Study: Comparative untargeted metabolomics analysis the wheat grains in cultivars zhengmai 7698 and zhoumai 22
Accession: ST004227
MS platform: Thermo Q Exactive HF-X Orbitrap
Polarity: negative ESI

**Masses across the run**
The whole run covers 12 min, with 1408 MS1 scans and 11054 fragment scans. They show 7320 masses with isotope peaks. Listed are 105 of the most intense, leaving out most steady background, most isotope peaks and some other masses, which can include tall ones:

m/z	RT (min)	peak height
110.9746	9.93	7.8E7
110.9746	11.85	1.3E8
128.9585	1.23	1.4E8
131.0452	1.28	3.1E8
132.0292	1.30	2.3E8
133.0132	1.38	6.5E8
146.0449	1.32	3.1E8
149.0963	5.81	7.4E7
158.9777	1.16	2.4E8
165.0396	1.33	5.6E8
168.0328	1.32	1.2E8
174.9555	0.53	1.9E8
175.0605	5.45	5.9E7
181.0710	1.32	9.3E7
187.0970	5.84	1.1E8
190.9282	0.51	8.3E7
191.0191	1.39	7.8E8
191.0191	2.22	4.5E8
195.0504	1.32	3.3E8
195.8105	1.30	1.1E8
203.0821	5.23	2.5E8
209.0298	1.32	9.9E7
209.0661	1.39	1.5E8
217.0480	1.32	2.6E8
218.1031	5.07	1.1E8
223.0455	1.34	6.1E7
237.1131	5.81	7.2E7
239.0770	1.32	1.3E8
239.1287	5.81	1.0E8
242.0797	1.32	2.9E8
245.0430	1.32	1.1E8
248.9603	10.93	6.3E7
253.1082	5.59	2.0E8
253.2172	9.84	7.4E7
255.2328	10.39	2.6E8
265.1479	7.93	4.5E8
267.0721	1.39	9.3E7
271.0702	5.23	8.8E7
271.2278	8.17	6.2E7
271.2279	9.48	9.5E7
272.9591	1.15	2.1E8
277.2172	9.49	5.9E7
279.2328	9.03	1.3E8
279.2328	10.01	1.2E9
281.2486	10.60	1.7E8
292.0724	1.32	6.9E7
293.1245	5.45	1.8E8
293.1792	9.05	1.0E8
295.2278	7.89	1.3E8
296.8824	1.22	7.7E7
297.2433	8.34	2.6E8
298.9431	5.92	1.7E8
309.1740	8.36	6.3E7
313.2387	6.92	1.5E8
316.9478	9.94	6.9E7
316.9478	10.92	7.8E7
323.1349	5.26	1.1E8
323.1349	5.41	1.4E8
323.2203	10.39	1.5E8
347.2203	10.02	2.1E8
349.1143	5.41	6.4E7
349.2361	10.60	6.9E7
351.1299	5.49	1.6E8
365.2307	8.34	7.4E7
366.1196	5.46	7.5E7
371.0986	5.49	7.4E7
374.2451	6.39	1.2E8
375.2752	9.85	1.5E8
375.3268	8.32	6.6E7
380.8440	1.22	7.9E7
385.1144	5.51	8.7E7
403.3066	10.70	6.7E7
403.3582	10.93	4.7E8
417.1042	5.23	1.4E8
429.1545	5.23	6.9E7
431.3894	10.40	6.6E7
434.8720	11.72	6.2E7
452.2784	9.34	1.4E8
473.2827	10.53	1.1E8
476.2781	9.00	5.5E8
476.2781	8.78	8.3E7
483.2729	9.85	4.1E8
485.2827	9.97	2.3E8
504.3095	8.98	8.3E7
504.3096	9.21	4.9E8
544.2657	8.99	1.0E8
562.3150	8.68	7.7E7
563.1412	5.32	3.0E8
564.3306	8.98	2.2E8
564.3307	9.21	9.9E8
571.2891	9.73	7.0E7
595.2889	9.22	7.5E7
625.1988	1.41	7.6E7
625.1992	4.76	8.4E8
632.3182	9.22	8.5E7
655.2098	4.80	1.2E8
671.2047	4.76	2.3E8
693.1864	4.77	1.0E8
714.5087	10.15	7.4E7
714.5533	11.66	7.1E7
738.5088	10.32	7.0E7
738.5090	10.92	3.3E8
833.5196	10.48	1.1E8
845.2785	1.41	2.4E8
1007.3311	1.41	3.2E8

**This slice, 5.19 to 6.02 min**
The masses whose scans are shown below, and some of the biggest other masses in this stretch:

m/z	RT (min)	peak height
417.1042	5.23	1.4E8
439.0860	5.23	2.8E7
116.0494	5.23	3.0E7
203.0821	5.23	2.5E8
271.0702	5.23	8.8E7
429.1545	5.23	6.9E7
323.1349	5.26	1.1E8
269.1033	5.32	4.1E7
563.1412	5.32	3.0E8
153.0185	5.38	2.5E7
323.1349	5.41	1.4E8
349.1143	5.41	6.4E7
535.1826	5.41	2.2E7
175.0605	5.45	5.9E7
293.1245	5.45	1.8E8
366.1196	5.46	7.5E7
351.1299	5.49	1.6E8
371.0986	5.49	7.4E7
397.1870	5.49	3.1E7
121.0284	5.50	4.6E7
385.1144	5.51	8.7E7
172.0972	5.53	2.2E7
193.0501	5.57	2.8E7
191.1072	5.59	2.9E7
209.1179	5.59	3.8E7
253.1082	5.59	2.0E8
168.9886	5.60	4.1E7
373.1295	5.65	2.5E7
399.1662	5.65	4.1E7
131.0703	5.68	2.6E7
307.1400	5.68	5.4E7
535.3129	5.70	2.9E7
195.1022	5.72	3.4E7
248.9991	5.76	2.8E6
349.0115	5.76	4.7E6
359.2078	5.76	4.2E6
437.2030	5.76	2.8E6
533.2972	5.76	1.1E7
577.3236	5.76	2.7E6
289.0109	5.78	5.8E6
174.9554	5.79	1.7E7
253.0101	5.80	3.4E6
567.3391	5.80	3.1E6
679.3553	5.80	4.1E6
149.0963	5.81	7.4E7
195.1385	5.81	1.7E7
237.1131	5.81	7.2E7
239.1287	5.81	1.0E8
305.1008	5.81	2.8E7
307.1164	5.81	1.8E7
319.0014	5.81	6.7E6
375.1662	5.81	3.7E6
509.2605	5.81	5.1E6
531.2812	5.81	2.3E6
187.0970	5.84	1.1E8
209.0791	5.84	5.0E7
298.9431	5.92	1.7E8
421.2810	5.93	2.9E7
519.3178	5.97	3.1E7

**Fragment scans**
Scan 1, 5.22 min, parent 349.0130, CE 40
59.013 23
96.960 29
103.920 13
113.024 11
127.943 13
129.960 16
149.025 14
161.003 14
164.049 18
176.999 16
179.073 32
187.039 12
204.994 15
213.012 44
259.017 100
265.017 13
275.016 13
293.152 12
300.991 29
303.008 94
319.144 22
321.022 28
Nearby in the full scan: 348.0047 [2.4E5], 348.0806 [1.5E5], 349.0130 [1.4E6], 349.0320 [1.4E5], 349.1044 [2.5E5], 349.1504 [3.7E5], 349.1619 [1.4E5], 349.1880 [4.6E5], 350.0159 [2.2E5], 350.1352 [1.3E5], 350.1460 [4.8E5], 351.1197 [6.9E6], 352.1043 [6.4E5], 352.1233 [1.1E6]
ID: No formula scored well. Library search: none.

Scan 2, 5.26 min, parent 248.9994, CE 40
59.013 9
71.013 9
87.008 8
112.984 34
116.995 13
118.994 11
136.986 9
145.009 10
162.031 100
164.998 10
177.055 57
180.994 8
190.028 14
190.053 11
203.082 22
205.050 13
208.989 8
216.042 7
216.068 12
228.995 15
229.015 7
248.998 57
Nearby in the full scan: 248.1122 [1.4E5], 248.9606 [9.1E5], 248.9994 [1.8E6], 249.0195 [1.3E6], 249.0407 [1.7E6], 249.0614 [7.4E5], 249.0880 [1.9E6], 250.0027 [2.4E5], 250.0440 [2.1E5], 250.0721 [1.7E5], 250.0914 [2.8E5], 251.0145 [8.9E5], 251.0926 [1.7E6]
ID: No formula scored well. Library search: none. The spectrum may be mixed.

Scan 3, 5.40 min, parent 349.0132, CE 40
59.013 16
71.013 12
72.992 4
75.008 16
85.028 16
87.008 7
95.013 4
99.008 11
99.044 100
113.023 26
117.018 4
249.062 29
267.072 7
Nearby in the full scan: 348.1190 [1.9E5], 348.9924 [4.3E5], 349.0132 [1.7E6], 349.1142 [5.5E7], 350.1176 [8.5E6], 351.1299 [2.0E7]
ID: No formula scored well. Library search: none. The spectrum may be mixed.

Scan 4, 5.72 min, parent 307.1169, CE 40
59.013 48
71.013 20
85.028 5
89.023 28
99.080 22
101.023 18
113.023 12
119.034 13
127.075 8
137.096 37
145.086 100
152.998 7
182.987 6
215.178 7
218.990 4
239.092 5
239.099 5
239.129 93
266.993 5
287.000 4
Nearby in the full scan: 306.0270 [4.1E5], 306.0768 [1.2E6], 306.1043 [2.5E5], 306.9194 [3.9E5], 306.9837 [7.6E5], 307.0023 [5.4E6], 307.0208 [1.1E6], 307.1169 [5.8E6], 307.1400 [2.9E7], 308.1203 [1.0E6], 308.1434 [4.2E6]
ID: Ion C14H20NaO6-, likely [M-H+HCOONa]- of C13H20O4; structure open. This ion alone may not settle the call. Estimated probability 0.87. The spectrum may be mixed.
Assigned peaks: 59.013 C2H3O2-; 71.013 C3H3O2-; 85.028 C4H5O2-; 89.023 C3H5O3-; 99.080 C6H11O-; 101.023 C4H5O3-; 113.023 C5H5O3-; 119.034 C4H7O4-; 127.075 C7H11O2-; 137.096 C9H13O-; 145.086 C7H13O3-

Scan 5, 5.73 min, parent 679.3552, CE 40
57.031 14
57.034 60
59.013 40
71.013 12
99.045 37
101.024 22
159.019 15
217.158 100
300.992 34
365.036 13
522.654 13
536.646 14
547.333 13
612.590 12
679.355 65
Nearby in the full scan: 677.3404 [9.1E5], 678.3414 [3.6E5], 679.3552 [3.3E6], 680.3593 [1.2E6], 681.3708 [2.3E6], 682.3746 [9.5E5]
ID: No formula scored well. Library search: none.

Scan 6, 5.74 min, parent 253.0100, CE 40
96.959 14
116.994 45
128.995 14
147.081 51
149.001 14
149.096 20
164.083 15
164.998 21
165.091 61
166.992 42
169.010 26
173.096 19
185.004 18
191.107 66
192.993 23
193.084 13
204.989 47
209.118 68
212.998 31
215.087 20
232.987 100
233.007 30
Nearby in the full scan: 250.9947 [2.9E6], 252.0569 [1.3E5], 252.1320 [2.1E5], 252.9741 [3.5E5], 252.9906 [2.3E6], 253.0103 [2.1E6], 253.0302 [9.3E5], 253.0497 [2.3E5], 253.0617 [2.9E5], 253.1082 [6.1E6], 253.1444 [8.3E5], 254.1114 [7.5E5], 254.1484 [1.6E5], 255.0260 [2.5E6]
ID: No formula scored well. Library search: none. The spectrum may be mixed.

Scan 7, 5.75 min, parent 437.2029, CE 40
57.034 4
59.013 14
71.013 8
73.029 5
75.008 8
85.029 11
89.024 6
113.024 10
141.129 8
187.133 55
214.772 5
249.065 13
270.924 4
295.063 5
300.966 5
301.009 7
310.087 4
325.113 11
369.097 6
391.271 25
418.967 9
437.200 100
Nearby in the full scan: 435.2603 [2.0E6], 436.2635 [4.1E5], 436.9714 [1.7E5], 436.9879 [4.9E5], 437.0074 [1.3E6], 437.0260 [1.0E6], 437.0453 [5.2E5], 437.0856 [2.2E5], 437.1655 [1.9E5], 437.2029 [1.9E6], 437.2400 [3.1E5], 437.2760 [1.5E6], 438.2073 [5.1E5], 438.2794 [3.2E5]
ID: Ion formula probably C19H33O11-. Estimated probability 0.82. The spectrum may be mixed.
Assigned peaks: 57.034 C3H5O-; 59.013 C2H3O2-; 71.013 C3H3O2-; 73.029 C3H5O2-; 75.008 C2H3O3-; 85.029 C4H5O2-; 89.024 C3H5O3-; 113.024 C5H5O3-; 187.133 C10H19O3-; 325.113 C12H21O10-; 437.200 precursor

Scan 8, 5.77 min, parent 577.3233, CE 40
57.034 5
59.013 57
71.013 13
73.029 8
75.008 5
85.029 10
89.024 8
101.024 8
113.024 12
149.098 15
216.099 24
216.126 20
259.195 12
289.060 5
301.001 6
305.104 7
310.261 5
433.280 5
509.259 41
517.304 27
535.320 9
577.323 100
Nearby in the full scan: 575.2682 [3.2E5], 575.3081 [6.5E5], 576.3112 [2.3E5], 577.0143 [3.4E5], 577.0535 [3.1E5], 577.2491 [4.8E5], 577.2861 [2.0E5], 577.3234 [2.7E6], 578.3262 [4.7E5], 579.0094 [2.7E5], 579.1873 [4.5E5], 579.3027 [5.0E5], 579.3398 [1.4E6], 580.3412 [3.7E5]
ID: No formula scored well. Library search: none.

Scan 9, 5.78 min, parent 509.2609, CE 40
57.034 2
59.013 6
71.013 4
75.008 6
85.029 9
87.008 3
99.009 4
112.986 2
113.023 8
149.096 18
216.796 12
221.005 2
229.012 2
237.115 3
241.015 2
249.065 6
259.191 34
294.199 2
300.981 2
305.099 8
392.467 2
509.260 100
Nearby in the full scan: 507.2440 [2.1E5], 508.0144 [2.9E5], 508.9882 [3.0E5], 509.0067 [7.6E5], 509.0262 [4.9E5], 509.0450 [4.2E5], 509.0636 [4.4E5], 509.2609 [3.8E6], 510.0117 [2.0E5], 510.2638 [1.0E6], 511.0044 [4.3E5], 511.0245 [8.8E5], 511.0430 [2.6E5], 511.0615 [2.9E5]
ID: No formula scored well. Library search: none.

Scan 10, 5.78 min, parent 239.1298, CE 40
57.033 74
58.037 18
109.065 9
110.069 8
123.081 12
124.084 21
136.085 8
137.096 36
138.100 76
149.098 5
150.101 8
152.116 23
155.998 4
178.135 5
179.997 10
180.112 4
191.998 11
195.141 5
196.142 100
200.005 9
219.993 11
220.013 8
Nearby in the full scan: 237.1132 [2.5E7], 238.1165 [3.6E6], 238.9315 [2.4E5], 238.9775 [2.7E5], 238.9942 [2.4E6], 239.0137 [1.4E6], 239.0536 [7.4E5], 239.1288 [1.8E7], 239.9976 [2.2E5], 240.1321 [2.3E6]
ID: Comes out with scan 4, and together they fit one molecule, C13H20O4, as [M-H+HCOONa]- there and [M-H]- here. So this ion is probably C13H19O4-.

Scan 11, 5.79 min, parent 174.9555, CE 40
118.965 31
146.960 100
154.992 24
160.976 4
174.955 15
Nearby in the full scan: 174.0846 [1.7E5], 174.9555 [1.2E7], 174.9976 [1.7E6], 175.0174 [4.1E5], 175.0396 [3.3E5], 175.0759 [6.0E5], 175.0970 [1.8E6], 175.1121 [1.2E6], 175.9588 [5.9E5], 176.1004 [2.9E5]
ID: Reads as inorganic or metal-containing ion. Estimated probability 0.80.

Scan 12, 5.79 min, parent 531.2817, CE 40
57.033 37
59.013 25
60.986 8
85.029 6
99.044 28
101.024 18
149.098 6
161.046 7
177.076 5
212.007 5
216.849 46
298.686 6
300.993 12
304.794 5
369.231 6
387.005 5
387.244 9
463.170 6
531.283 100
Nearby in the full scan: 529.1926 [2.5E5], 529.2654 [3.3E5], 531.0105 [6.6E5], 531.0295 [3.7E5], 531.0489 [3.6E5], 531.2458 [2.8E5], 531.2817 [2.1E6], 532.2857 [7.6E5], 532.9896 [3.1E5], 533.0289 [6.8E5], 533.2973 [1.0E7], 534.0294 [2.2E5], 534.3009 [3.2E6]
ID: No formula scored well. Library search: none.

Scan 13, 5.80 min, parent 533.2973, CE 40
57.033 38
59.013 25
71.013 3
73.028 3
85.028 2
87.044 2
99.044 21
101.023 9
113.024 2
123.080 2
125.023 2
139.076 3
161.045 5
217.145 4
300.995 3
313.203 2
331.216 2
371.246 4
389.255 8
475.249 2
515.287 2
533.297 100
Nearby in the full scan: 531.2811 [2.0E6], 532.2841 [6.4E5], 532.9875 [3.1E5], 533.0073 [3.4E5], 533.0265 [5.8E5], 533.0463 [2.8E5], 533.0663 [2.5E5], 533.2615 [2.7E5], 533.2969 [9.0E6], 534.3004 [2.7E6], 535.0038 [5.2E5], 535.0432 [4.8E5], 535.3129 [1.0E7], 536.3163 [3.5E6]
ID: Ranked ion formulas (unconfirmed): C27H41N4O7- 0.12. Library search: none.

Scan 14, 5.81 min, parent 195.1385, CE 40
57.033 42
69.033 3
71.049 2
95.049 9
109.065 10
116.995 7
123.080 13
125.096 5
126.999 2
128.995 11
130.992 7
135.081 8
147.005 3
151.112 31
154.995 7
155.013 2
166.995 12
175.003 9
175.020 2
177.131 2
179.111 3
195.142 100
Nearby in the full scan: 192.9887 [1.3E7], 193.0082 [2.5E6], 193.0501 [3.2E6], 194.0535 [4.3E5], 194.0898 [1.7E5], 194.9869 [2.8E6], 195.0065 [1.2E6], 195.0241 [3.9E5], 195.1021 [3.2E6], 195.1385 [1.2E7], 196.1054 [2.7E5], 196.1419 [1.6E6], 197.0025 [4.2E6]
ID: No formula scored well. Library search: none.

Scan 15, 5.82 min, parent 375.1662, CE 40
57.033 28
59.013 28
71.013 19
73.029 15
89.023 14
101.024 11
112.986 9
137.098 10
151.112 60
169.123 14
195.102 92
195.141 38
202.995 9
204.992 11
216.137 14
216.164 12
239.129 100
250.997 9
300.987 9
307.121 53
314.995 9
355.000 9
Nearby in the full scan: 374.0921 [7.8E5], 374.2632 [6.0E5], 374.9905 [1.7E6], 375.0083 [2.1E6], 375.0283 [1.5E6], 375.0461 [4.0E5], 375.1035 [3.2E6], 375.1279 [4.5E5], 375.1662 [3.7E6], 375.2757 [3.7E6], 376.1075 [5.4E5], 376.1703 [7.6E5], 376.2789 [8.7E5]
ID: Ion C17H27O9-, likely [M-H]- of C17H28O9; structure open. This scan alone may not settle the call. Estimated probability 0.80. The spectrum may be mixed.
Assigned peaks: 57.033 C3H5O-; 59.013 C2H3O2-; 71.013 C3H3O2-; 73.029 C3H5O2-; 89.023 C3H5O3-; 101.024 C4H5O3-; 151.112 C10H15O-; 169.123 C10H17O2-; 195.102 C11H15O3-

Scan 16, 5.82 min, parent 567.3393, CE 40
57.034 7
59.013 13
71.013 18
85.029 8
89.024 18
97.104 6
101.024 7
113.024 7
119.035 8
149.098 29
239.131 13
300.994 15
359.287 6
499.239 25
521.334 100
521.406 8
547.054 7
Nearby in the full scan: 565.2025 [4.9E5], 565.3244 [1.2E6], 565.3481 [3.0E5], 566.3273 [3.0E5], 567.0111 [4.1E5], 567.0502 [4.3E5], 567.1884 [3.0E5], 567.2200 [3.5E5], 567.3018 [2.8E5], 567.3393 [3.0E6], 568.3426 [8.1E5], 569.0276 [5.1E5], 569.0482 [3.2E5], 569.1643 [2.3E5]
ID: Ion formula probably C27H51O12-.

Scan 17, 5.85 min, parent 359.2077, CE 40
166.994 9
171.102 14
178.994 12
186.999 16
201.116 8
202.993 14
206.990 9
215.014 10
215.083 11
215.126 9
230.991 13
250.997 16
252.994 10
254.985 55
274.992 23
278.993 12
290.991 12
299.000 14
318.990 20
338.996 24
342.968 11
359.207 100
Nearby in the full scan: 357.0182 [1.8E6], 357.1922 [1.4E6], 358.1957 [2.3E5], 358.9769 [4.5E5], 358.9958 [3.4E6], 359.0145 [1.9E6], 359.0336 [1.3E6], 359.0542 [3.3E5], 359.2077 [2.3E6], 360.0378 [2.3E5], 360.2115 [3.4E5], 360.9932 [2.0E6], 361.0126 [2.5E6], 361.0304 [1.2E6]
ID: Ion formula probably C18H31O7-. Much of the strong signal is not assigned to this ion. The spectrum may be mixed.

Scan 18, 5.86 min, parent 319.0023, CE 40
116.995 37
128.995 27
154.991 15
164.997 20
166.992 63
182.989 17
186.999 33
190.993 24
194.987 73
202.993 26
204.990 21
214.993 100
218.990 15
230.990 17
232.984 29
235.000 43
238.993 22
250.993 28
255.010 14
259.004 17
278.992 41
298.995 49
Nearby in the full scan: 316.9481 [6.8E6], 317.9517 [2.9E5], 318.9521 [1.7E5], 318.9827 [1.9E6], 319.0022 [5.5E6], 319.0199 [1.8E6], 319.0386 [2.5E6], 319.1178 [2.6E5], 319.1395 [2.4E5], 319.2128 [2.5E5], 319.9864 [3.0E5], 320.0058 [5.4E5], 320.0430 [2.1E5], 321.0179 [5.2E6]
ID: Neutral losses: HF to 298.995. No formula scored well. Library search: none. The spectrum may be mixed.

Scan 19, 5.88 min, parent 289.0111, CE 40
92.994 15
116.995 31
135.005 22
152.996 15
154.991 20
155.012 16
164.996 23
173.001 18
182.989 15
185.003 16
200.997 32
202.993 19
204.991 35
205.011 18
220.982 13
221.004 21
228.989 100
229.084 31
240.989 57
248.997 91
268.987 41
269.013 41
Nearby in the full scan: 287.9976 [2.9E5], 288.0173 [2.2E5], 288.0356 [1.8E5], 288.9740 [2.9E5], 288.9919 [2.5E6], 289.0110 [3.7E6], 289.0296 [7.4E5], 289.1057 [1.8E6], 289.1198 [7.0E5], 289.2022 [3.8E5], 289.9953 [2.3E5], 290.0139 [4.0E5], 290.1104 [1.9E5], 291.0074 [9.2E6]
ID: Neutral losses: C2H4O2 to 228.989. No formula scored well. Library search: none. The spectrum may be mixed.

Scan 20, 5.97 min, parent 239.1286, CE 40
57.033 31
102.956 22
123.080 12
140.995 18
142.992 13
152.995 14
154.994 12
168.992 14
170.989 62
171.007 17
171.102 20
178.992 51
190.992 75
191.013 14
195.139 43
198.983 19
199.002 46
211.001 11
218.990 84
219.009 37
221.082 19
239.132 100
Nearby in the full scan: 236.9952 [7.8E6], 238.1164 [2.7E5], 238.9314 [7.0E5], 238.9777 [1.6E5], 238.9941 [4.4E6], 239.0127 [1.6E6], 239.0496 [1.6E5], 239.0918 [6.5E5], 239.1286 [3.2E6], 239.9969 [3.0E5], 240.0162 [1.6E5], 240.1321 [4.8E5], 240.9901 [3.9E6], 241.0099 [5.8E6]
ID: This mass peaks at the same time as that of scan 4, and the two masses fit one molecule, C13H20O4, as [M-H+HCOONa]- there and [M-H]- here. Without that clue: No formula scored well. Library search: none. The spectrum may be mixed.

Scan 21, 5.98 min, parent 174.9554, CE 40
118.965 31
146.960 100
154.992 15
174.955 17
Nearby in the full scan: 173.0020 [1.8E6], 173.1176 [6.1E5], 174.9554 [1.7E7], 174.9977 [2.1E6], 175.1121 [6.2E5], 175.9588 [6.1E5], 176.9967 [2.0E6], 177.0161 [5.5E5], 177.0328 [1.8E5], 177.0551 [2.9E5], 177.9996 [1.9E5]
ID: Reads as inorganic or metal-containing ion. Estimated probability 0.80.

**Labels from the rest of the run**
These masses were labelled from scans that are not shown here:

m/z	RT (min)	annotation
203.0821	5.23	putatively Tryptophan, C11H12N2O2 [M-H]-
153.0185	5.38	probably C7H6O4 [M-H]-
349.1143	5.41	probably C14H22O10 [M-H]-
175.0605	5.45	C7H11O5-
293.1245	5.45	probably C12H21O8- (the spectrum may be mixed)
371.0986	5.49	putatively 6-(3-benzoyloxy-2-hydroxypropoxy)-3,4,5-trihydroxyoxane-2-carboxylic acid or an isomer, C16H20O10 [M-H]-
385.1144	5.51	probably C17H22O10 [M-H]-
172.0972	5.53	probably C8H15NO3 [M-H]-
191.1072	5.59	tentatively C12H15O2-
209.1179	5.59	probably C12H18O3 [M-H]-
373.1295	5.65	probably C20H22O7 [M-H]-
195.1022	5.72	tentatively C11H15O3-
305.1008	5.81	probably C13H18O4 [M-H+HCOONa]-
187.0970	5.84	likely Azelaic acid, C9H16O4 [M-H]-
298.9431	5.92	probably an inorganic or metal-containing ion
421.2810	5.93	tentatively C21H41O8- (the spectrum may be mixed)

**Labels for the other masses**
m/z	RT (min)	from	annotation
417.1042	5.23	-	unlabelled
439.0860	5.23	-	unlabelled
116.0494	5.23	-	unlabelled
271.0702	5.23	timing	probably [M-H+HCOONa]- of the molecule that gives 203.0821 (putatively Tryptophan)
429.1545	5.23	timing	probably [2M+Na-2H]- of the molecule that gives 203.0821 (putatively Tryptophan)
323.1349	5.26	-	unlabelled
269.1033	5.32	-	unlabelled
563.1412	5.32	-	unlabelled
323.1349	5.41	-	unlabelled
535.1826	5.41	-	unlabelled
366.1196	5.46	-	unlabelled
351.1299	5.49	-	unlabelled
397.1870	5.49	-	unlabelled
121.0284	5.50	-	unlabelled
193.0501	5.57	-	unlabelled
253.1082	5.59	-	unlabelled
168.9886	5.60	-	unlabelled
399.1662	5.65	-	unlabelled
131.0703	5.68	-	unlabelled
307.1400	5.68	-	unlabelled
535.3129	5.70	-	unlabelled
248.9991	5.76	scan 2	unlabelled
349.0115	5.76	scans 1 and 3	unlabelled
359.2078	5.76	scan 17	tentatively C18H31O7- (the spectrum may be mixed)
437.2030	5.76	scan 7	tentatively C19H33O11- (the spectrum may be mixed)
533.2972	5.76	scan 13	unlabelled
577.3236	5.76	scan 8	unlabelled
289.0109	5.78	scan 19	unlabelled
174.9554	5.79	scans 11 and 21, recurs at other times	probably an inorganic or metal-containing ion (perhaps background, or a peak's tail)
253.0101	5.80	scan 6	unlabelled
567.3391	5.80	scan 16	tentatively C27H51O12-
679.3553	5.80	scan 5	unlabelled
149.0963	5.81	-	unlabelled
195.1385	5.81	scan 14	unlabelled
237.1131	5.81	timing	probably [M-H]- of the molecule that gives 305.1008 (C13H18O4)
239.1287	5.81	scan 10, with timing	probably [M-H]- of the molecule that gives 307.1164 (C13H20O4)
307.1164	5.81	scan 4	probably C13H20O4 [M-H+HCOONa]- (the spectrum may be mixed)
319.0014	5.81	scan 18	unlabelled
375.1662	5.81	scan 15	probably C17H28O9 [M-H]- (the spectrum may be mixed)
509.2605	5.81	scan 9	unlabelled
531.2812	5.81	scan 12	unlabelled
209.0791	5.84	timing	probably [M+Na-2H]- of the molecule that gives 187.0970 (likely Azelaic acid)
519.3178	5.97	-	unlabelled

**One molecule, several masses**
- At 5.23 min, 3 masses probably come from one molecule, putatively Tryptophan (C11H12N2O2): 203.0821 [M-H]-, 271.0702 [M-H+HCOONa]- and 429.1545 [2M+Na-2H]-.
- At 5.81 min, 2 masses probably come from one molecule, C13H20O4: 307.1164 [M-H+HCOONa]- and 239.1287 [M-H]-.
- At 5.81 min, 2 masses probably come from one molecule, C13H18O4: 305.1008 [M-H+HCOONa]- and 237.1131 [M-H]-.
- At 5.84 min, 2 masses probably come from one molecule, likely Azelaic acid (C9H16O4): 187.0970 [M-H]- and 209.0791 [M+Na-2H]-.